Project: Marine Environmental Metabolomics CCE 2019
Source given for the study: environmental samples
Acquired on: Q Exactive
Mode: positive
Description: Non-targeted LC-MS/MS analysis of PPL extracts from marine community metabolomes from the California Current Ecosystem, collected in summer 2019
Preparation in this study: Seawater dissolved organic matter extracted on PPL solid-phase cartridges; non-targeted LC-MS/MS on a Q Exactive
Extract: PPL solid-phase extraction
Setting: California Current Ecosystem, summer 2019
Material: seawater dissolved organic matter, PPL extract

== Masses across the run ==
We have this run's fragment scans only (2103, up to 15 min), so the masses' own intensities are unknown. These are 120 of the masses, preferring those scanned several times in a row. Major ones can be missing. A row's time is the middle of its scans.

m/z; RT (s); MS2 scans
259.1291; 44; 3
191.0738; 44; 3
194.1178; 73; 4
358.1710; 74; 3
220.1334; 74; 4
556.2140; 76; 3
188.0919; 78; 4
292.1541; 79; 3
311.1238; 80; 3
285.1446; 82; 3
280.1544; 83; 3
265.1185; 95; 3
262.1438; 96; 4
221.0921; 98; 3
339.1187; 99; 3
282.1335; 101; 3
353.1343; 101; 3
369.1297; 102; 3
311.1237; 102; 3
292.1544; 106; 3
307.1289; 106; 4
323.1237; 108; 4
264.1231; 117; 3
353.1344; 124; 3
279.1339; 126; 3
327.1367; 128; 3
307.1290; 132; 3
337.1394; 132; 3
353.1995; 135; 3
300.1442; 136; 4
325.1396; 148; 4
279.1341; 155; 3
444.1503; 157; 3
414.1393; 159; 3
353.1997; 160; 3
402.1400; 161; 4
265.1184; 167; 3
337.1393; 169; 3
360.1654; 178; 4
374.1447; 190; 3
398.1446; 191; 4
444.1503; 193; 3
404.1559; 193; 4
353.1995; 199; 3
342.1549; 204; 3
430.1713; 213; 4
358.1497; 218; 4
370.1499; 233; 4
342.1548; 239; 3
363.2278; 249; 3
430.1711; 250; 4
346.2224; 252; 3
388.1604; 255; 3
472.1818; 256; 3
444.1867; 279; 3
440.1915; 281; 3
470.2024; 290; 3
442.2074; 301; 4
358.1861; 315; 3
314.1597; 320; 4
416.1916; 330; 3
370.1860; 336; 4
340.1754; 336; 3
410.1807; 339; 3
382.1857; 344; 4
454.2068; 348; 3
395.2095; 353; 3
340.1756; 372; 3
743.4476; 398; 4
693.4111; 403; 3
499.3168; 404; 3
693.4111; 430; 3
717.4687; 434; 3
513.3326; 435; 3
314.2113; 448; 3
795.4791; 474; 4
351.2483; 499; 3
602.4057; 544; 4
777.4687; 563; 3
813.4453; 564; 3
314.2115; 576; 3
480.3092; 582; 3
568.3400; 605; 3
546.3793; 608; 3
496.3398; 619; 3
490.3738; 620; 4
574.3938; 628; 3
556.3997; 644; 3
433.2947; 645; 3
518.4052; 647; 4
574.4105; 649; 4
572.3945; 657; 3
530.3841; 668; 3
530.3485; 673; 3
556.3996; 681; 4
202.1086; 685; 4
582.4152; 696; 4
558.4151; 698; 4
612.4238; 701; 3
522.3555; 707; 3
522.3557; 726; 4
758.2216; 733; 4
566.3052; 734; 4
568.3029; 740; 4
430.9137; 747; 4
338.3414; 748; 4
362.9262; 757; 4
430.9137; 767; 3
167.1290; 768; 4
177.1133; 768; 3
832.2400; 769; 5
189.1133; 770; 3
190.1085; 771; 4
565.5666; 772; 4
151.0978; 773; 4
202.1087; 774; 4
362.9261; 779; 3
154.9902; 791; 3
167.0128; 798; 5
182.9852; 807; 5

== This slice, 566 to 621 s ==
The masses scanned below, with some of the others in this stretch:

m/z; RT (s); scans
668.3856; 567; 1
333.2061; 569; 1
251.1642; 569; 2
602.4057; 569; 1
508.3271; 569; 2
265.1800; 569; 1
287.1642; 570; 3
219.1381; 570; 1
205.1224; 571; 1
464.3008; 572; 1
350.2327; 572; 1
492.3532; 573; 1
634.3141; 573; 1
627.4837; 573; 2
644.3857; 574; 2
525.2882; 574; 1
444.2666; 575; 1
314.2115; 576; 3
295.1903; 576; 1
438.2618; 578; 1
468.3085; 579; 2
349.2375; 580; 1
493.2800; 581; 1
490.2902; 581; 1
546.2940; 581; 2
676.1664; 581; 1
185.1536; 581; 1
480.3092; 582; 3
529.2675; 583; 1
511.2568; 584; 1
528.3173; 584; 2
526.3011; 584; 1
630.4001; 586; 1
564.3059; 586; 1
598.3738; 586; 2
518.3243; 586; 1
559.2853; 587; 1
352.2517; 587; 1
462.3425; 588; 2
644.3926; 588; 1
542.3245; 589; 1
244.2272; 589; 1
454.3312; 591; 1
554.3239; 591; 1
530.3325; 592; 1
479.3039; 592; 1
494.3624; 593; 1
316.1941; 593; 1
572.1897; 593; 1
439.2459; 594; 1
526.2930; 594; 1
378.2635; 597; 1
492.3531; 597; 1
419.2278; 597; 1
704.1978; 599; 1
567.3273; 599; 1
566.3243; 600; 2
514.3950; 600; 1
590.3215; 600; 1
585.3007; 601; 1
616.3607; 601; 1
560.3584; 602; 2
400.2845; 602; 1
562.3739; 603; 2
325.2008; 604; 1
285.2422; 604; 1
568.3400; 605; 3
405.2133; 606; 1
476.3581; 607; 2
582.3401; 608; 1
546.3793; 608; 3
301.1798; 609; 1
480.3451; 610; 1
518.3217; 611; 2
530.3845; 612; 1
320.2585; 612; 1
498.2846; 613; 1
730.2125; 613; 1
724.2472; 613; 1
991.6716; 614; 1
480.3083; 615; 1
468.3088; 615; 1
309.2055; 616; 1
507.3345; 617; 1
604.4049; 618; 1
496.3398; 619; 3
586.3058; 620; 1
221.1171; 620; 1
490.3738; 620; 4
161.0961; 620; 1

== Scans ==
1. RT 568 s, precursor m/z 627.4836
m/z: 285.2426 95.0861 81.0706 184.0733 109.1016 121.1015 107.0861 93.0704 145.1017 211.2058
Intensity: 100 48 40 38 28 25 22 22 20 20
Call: Tentative formulas, best first: C37H63N4O4+, score 0.12. Low-mass fragments fit 121.1015 C9H13+, 109.1016 C8H13+, 107.0861 C8H11+, 95.0861 C7H11+, 93.0704 C7H9+, 81.0706 C6H9+.

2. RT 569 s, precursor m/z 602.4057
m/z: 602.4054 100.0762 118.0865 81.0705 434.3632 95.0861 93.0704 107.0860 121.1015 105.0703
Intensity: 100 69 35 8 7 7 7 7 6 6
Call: Ion formula probably C35H56NO7+. (p = 0.79).
Peaks:
602.4054: C35H56NO7+ precursor
434.3632: C27H48NO3+
121.1015: C9H13+
118.0865: C5H12NO2+
107.0860: C8H11+
105.0703: C8H9+
100.0762: C5H10NO+
95.0861: C7H11+
93.0704: C7H9+
81.0705: C6H9+

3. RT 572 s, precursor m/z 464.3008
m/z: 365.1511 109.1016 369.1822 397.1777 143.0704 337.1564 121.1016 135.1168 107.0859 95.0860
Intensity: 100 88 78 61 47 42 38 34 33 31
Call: Composition C26H42NO6+; not identified further. A better scan would help confirm this. (p = 0.97).
Peaks:
143.0704: C7H11O3+
135.1168: C10H15+
121.1016: C9H13+
109.1016: C8H13+
107.0859: C8H11+
95.0860: C7H11+

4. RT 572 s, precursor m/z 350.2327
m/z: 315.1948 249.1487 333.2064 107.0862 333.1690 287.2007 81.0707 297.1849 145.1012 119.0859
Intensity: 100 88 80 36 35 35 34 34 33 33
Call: Likely formula C20H28O4 ([M+NH4]+, ion C20H32NO4+). (p = 0.96).
Peaks:
333.2064: C20H29O4+ (loss of NH3)
287.2007: C19H27O2+ (loss of CH5NO2)
249.1487: C15H21O3+
119.0859: C9H11+
107.0862: C8H11+
81.0707: C6H9+

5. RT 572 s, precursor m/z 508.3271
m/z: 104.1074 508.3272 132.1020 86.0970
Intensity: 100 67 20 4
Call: Likely CCC=CCC=CCC=CCC=CCC=CCC(=O)OCC(O)COC(OCC[N+](C)(C)C)C(=O)[O-] or a close isomer (C28H45NO7, [M+H]+). (p = 0.71).
Peaks:
508.3272: C28H46NO7+ precursor
132.1020: C6H14NO2+
104.1074: C5H14NO+
86.0970: C5H12N+

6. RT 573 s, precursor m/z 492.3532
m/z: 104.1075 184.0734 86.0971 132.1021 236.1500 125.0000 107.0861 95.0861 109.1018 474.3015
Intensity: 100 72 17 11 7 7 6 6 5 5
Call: Low-mass fragments fit 132.1021 C6H14NO2+, 109.1018 C8H13+, 107.0861 C8H11+, 104.1075 C5H14NO+, 95.0861 C7H11+, 86.0971 C5H12N+. Often a marker: 104.1075 (choline); isomers are possible.

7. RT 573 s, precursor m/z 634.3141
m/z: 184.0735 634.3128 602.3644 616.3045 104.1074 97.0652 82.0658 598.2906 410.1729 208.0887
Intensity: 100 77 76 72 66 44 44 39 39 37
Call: Losses from the precursor: H2O to 616.3045. Low-mass fragments fit 104.1074 C5H14NO+, 97.0652 C6H9O+, 82.0658 C5H8N+. Often a marker: 104.1074 (choline); isomers are possible.

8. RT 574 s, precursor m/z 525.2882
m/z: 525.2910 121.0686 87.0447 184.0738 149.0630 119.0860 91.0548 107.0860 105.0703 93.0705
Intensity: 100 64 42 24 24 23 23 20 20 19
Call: Tentative formulas, best first: C28H45O7S+, score 0.81. Assuming C28H45O7S+: fragments: 149.0630 C6H13O2S+, 121.0686 C5H13OS+, 119.0860 C9H11+, 107.0860 C8H11+, 105.0703 C8H9+, 93.0705 C7H9+, 91.0548 C7H7+, 87.0447 C4H7O2+.

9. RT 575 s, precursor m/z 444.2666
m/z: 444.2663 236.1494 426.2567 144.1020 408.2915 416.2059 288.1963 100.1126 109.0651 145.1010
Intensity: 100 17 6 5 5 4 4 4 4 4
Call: Losses from the precursor: H2O to 426.2567, HCl to 408.2915. Low-mass fragments fit 144.1020 C7H14NO2+, 109.0651 C7H9O+, 100.1126 C6H14N+.

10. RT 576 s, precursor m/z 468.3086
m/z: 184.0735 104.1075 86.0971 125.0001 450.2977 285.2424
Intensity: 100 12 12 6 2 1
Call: lysophosphatidylcholine; LPC 14:0; C22H46NO7P; [M+H]+.
Peaks:
184.0735: C5H15NO4P+
125.0001: C2H6O4P+
104.1075: C5H14NO+
86.0971: C5H12N+

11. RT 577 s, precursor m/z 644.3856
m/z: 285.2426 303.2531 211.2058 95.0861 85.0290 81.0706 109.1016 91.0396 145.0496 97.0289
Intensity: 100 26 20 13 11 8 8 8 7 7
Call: Ion formula probably C29H58NO14+.
Peaks:
303.2531: C17H35O4+
285.2426: C17H33O3+
211.2058: C14H27O+
145.0496: C6H9O4+
109.1016: C8H13+
97.0289: C5H5O2+
95.0861: C7H11+
91.0396: C3H7O3+
85.0290: C4H5O2+
81.0706: C6H9+

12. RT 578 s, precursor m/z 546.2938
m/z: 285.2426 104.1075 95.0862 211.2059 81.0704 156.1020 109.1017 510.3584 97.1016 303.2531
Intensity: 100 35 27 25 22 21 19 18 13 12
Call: Composition C23H48NO11S+; not identified further. (p = 0.94). Likely class: Glycerolipids. A better scan would help confirm this.
Peaks:
285.2426: C17H33O3+
211.2059: C14H27O+
156.1020: C8H14NO2+
109.1017: C8H13+
97.1016: C7H13+
95.0862: C7H11+
81.0704: C6H9+

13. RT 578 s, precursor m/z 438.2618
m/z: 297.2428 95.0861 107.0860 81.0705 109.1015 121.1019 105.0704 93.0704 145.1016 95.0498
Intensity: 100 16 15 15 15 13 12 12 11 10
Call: lysophosphatidylethanolamine; LPE 15:1; C20H40NO7P; [M+H]+.
Peaks:
297.2428: C18H33O3+
121.1019: C9H13+
109.1015: C8H13+
107.0860: C8H11+
105.0704: C8H9+
95.0861: C7H11+
95.0498: C6H7O+
93.0704: C7H9+
81.0705: C6H9+

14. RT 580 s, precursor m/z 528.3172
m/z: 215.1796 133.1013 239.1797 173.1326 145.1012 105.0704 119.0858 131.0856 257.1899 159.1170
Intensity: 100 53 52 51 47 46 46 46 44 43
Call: Ion formula probably C27H46NO9+. (p = 0.60).
Peaks:
239.1797: C18H23+
215.1796: C16H23+
173.1326: C13H17+
159.1170: C12H15+
131.0856: C10H11+
119.0858: C9H11+
105.0704: C8H9+

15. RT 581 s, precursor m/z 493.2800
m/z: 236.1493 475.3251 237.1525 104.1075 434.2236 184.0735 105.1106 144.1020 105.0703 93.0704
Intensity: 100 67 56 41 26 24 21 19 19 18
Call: Composition C27H41O8+; not identified further. A better scan would help confirm this. Much of the strong signal is not assigned to this ion.

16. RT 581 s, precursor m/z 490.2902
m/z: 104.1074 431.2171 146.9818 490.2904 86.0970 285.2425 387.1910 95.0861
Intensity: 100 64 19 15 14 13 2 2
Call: Appears at about the same time as scan 10, and the two masses fit one molecule, C22H46NO7P, as [M+H]+ there and [M+Na]+ here. Lipid LPC 14:0 (C22H46NO7P, [M+Na]+), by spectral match. (lysophosphatidylcholine).
Peaks:
490.2904: C22H46NNaO7P+ precursor
431.2171: C19H37NaO7P+ (loss of C3H9N)
387.1910: C17H33NaO6P+
285.2425: C17H33O3+
146.9818: C2H5NaO4P+
104.1074: C5H14NO+
86.0970: C5H12N+

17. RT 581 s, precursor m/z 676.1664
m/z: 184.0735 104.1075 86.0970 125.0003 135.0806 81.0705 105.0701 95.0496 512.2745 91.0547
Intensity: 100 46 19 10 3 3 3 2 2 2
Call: Tentative formulas, best first: C34H30NO14+, score 0.50. Low-mass fragments fit 104.1075 C5H14NO+, 86.0970 C5H12N+. Often a marker: 104.1075 (choline); isomers are possible.

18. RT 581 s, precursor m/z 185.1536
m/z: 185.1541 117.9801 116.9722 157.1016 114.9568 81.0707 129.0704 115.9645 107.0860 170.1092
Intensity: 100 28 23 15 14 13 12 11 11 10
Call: Likely formula C11H20O2 ([M+H]+, ion C11H21O2+).

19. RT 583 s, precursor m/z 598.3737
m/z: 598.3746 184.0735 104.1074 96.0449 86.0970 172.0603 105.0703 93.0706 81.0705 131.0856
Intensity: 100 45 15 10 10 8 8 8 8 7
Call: Tentative formulas, best first: C35H52NO7+, score 0.80. Assuming C35H52NO7+: assigned ions: 172.0603 C7H10NO4+, 131.0856 C10H11+, 105.0703 C8H9+, 104.1074 C5H14NO+, 96.0449 C5H6NO+, 93.0706 C7H9+, 86.0970 C5H12N+, 81.0705 C6H9+.

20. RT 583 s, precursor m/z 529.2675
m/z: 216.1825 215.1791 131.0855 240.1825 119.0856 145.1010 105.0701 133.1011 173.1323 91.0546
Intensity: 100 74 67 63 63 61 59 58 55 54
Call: Composition C23H45O11S+; not identified further. This ion alone may not settle the call. (p = 0.97).
Peaks:
173.1323: C13H17+
131.0855: C10H11+
119.0856: C9H11+
105.0701: C8H9+
91.0546: C7H7+

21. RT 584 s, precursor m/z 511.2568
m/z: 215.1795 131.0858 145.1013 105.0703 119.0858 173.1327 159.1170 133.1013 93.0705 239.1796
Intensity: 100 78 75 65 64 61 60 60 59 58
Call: Ion formula probably C23H43O10S+. This ion alone may not settle the call. (p = 0.64).
Peaks:
239.1796: C18H23+
215.1795: C16H23+
173.1327: C13H17+
159.1170: C12H15+
131.0858: C10H11+
119.0858: C9H11+
105.0703: C8H9+
93.0705: C7H9+

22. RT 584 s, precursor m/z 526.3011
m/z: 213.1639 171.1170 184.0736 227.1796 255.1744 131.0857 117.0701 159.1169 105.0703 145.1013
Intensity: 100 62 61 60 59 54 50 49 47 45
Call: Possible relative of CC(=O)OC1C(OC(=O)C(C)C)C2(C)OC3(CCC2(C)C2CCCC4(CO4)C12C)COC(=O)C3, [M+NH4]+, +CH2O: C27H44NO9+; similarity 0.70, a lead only. Tentative formulas, best first: C27H44NO9+, score 0.87. Assuming C27H44NO9+: fragment formulas: 255.1744 C18H23O+, 227.1796 C17H23+, 213.1639 C16H21+, 171.1170 C13H15+, 159.1169 C12H15+, 131.0857 C10H11+, 117.0701 C9H9+, 105.0703 C8H9+.

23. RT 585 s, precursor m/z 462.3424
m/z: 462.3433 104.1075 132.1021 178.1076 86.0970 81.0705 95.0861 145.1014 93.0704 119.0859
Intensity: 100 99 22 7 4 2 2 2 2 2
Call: Tentatively LDGCC 14:0, CCCCCCCCCCCCCC(=O)OCC(O)COC(OCC[N+](C)(C)C)C(=O)[O-] or a related isomer (C24H47NO7, [M+H]+). (p = 0.66).
Peaks:
462.3433: C24H48NO7+ precursor
178.1076: C7H16NO4+
132.1021: C6H14NO2+
104.1075: C5H14NO+
Structure candidates for C24H47NO7 [M+H]+, most likely first:
LDGCC 14:0, CCCCCCCCCCCCCC(=O)OCC(O)COC(OCC[N+](C)(C)C)C(=O)[O-] (44%)
something else (56%)

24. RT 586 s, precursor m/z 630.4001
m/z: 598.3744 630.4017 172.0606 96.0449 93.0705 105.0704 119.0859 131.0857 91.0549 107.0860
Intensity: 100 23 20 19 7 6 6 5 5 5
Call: Ion formula probably C36H56NO8+. (p = 0.88).
Peaks:
630.4017: C36H56NO8+ precursor
598.3744: C35H52NO7+ (loss of CH4O)
172.0606: C7H10NO4+
131.0857: C10H11+
119.0859: C9H11+
107.0860: C8H11+
105.0704: C8H9+
96.0449: C5H6NO+
93.0705: C7H9+
91.0549: C7H7+

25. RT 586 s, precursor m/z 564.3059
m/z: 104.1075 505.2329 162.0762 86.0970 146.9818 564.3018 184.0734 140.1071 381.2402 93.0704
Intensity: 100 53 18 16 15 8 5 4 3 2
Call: Probably LPC 20:5, C28H48NO7P, as [M+Na]+. (p = 0.72).
Peaks:
564.3018: C28H48NNaO7P+ precursor
505.2329: C25H39NaO7P+ (loss of C3H9N)
162.0762: C6H12NO4+
146.9818: C2H5NaO4P+
104.1075: C5H14NO+
86.0970: C5H12N+

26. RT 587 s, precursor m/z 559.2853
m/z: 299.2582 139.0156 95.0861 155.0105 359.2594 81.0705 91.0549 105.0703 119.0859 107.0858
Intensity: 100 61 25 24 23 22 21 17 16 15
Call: Ion formula probably C28H48O7PS+. A better scan would help confirm this. (p = 0.83).
Peaks:
359.2594: C23H35O3+
299.2582: C18H35O3+
155.0105: C3H8O5P+
139.0156: C3H8O4P+
119.0859: C9H11+
107.0858: C8H11+
105.0703: C8H9+
95.0861: C7H11+
91.0549: C7H7+
81.0705: C6H9+

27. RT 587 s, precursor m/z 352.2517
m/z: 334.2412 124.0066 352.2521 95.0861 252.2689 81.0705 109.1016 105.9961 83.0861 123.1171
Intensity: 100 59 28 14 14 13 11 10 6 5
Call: Likely formula C17H37NO4S ([M+H]+, ion C17H38NO4S+). (p = 0.98). Likely class: Organic sulfonic acids and derivatives.
Peaks:
352.2521: C17H38NO4S+ precursor
334.2412: C17H36NO3S+ (loss of H2O)
252.2689: C17H34N+
124.0066: C2H6NO3S+
123.1171: C9H15+
109.1016: C8H13+
105.9961: C2H4NO2S+
95.0861: C7H11+
83.0861: C6H11+
81.0705: C6H9+

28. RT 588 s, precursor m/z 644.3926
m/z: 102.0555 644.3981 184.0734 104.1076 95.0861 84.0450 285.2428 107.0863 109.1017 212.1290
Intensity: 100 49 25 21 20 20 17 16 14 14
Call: Tentative formulas, best first: C33H59NO9P+, score 0.71; C40H54NO6+, score 0.22. If right, neutral C33H58NO9P, [M+H]+. Assuming C33H59NO9P+: assigned ions: 285.2428 C17H33O3+, 212.1290 C11H18NO3+, 184.0734 C5H15NO4P+, 109.1017 C8H13+, 107.0863 C8H11+, 104.1076 C5H14NO+, 102.0555 C4H8NO2+, 95.0861 C7H11+, 84.0450 C4H6NO+.

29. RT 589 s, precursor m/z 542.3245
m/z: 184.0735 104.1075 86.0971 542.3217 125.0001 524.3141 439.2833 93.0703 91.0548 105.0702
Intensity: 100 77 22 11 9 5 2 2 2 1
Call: Appears at about the same time as scan 25, and together they fit one molecule, C28H48NO7P, as [M+Na]+ there and [M+H]+ here. [M+H]+ of LPC 20:5, C28H48NO7P (rule-based lipid annotation). The chain is known only by its carbons and double bonds.
Peaks:
542.3217: C28H49NO7P+ precursor
524.3141: C28H47NO6P+ (loss of H2O)
184.0735: C5H15NO4P+
125.0001: C2H6O4P+
104.1075: C5H14NO+
86.0971: C5H12N+

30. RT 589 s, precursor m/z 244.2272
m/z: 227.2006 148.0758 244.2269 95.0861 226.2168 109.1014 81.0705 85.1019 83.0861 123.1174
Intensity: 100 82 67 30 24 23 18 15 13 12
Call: Tentatively N-lauroylethanolamine, CCCCCCCCCCCC(=O)NCCO or a related isomer (C14H29NO2, [M+H]+). (p = 0.68). Likely class: Organonitrogen compounds.
Peaks:
244.2269: C14H30NO2+ precursor
227.2006: C14H27O2+ (loss of NH3)
226.2168: C14H28NO+ (loss of H2O)
123.1174: C9H15+
109.1014: C8H13+
95.0861: C7H11+
85.1019: C6H13+
83.0861: C6H11+
81.0705: C6H9+

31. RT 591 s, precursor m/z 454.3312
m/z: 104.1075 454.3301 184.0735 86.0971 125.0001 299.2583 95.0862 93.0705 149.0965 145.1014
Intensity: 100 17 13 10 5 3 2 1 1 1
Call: Probably LPC O-14:0, C22H48NO6P, as [M+H]+. (p = 0.79).
Peaks:
454.3301: C22H49NO6P+ precursor
184.0735: C5H15NO4P+
125.0001: C2H6O4P+
104.1075: C5H14NO+
86.0971: C5H12N+

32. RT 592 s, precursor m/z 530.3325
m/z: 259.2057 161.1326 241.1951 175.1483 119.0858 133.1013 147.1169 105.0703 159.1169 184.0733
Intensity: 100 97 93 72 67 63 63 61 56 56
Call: Low-mass fragments fit 161.1326 C12H17+, 159.1169 C12H15+, 147.1169 C11H15+, 119.0858 C9H11+, 105.0703 C8H9+.

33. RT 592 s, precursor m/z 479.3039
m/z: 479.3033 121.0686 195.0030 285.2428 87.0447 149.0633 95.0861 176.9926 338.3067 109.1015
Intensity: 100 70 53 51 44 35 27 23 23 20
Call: Low-mass fragments fit 109.1015 C8H13+, 95.0861 C7H11+, 87.0447 C4H7O2+.

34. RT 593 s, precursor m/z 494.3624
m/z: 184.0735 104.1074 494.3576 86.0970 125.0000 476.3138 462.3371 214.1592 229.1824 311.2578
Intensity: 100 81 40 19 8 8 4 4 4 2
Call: [M+H]+ of LPC O-17:1, C25H52NO6P. (p = 0.90).
Peaks:
494.3576: C25H53NO6P+ precursor
184.0735: C5H15NO4P+
125.0000: C2H6O4P+
104.1074: C5H14NO+
86.0970: C5H12N+

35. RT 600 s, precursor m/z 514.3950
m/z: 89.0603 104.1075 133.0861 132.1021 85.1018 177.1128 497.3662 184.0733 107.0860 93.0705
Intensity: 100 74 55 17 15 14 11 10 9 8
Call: Composition C25H56NO9+; not identified further. (p = 1.00). Likely class: Organooxygen compounds.
Peaks:
177.1128: C8H17O4+
107.0860: C8H11+
93.0705: C7H9+
89.0603: C4H9O2+
85.1018: C6H13+

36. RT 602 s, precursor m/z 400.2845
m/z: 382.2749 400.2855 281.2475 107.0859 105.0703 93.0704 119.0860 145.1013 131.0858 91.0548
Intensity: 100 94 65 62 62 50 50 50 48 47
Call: Composition C25H38NO3+; not identified further. (p = 1.00).
Peaks:
400.2855: C25H38NO3+ precursor
382.2749: C25H36NO2+ (loss of H2O)
131.0858: C10H11+
119.0860: C9H11+
107.0859: C8H11+
105.0703: C8H9+
93.0704: C7H9+
91.0548: C7H7+

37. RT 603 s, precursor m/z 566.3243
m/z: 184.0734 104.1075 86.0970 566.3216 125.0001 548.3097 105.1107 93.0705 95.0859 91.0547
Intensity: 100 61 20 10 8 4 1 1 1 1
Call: Ion formula probably C30H49NO7P+. (p = 0.51).
Peaks:
566.3216: C30H49NO7P+ precursor
184.0734: C5H15NO4P+
125.0001: C2H6O4P+
104.1075: C5H14NO+
86.0970: C5H12N+

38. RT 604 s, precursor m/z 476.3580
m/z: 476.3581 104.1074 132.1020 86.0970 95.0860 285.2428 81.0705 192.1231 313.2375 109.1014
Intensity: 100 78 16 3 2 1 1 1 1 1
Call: Ion formula probably C25H50NO7+. (p = 0.72).
Peaks:
476.3581: C25H50NO7+ precursor
132.1020: C6H14NO2+
104.1074: C5H14NO+

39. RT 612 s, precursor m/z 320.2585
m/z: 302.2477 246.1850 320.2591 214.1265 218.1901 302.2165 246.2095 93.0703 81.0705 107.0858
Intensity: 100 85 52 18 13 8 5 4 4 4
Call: Composition C20H34NO2+; not identified further.

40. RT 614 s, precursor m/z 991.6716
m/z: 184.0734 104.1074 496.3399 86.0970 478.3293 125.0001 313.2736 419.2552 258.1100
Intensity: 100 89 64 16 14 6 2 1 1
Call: Composition C48H101N2O14P2+; not identified further. (p = 0.98). Likely class: Glycerophospholipids.
Peaks:
478.3293: C24H49NO6P+
184.0734: C5H15NO4P+
125.0001: C2H6O4P+
104.1074: C5H14NO+
86.0970: C5H12N+

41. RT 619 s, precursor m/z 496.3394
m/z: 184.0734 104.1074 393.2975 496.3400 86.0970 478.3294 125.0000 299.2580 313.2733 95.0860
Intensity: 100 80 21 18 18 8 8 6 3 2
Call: Lipid: LPC 16:0 (C24H50NO7P, [M+H]+).
Peaks:
496.3400: C24H51NO7P+ precursor
478.3294: C24H49NO6P+ (loss of H2O)
184.0734: C5H15NO4P+
125.0000: C2H6O4P+
104.1074: C5H14NO+
86.0970: C5H12N+

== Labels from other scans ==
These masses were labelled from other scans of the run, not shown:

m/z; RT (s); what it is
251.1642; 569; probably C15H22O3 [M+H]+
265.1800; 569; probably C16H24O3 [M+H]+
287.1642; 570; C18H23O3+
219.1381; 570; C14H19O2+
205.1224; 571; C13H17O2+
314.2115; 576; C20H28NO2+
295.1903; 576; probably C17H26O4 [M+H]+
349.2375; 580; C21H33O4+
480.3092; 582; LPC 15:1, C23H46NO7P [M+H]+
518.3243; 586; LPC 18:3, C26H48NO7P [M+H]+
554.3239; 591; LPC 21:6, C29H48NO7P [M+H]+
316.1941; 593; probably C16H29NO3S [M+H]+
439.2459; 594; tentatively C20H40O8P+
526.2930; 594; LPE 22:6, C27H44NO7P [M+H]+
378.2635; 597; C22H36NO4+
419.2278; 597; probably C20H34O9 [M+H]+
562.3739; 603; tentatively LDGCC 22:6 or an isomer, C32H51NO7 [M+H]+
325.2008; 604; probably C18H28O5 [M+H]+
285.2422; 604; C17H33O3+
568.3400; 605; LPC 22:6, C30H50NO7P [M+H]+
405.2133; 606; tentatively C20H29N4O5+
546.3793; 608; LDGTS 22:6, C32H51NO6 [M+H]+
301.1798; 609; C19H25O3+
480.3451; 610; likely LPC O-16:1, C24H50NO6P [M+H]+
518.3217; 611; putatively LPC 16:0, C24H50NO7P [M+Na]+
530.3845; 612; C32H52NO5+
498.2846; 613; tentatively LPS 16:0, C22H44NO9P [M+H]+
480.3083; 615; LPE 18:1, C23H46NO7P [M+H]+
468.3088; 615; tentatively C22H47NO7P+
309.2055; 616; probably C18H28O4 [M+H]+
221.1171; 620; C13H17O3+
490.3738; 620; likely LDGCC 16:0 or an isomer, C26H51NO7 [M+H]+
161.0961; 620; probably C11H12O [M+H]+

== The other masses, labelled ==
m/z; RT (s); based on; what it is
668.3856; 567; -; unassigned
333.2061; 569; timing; probably [M+H]+ of the molecule that gives 350.2327 (C20H28O4)
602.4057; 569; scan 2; tentatively C35H56NO7+
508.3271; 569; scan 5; likely CCC=CCC=CCC=CCC=CCC=CCC(=O)OCC(O)COC(OCC[N+](C)(C)C)C(=O)[O-] or an isomer, C28H45NO7 [M+H]+
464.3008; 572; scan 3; probably C26H42NO6+
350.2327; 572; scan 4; probably C20H28O4 [M+NH4]+
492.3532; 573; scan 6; unassigned
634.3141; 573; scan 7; unassigned
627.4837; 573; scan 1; unassigned
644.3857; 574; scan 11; tentatively C29H58NO14+
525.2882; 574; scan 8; unassigned
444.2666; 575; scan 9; unassigned
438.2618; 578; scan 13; LPE 15:1, C20H40NO7P [M+H]+
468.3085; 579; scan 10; LPC 14:0, C22H46NO7P [M+H]+
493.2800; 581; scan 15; probably C27H41O8+ (the spectrum may be mixed)
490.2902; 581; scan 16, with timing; probably [M+Na]+ of the molecule that gives 468.3085 (LPC 14:0)
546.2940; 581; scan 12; probably C23H48NO11S+
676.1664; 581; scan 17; unassigned
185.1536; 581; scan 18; probably C11H20O2 [M+H]+
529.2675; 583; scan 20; probably C23H45O11S+
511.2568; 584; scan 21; tentatively C23H43O10S+
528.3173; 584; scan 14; tentatively C27H46NO9+
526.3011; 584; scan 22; unassigned
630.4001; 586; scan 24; tentatively C36H56NO8+
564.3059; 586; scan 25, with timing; probably [M+Na]+ of the molecule that gives 542.3245 (LPC 20:5)
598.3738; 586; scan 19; unassigned
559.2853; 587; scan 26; tentatively C28H48O7PS+
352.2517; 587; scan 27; probably C17H37NO4S [M+H]+
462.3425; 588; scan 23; tentatively LDGCC 14:0 or an isomer, C24H47NO7 [M+H]+
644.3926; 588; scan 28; unassigned
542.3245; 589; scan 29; LPC 20:5, C28H48NO7P [M+H]+
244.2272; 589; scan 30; tentatively N-lauroylethanolamine or an isomer, C14H29NO2 [M+H]+
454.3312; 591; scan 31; likely LPC O-14:0, C22H48NO6P [M+H]+
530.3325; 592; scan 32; unassigned
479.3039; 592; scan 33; unassigned
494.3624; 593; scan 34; LPC O-17:1, C25H52NO6P [M+H]+
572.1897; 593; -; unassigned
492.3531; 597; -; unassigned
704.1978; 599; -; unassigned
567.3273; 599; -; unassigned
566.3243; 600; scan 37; tentatively C30H49NO7P+
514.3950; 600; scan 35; C25H56NO9+
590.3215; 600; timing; probably [M+Na]+ of the molecule that gives 568.3400 (LPC 22:6)
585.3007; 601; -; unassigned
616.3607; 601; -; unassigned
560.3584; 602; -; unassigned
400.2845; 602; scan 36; C25H38NO3+
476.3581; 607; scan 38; tentatively C25H50NO7+
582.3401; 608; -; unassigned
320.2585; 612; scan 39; probably C20H34NO2+
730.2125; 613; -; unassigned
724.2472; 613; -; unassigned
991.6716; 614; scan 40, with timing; probably [2M+H]+ of the molecule that gives 496.3398 (LPC 16:0)
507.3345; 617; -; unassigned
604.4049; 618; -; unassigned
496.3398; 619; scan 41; LPC 16:0, C24H50NO7P [M+H]+
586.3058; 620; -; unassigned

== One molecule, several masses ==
- At 572 s, 2 masses probably come from one molecule, C20H28O4: 350.2327 [M+NH4]+ and 333.2061 [M+H]+.
- At 579 s, 2 masses probably come from one molecule, LPC 14:0 (C22H46NO7P): 468.3085 [M+H]+ and 490.2902 [M+Na]+.
- At 589 s, 2 masses probably come from one molecule, LPC 20:5 (C28H48NO7P): 542.3245 [M+H]+ and 564.3059 [M+Na]+.
- At 605 s, 2 masses probably come from one molecule, LPC 22:6 (C30H50NO7P): 568.3400 [M+H]+ and 590.3215 [M+Na]+.
- At 619 s, 2 masses probably come from one molecule, LPC 16:0 (C24H50NO7P): 496.3398 [M+H]+ and 991.6716 [2M+H]+.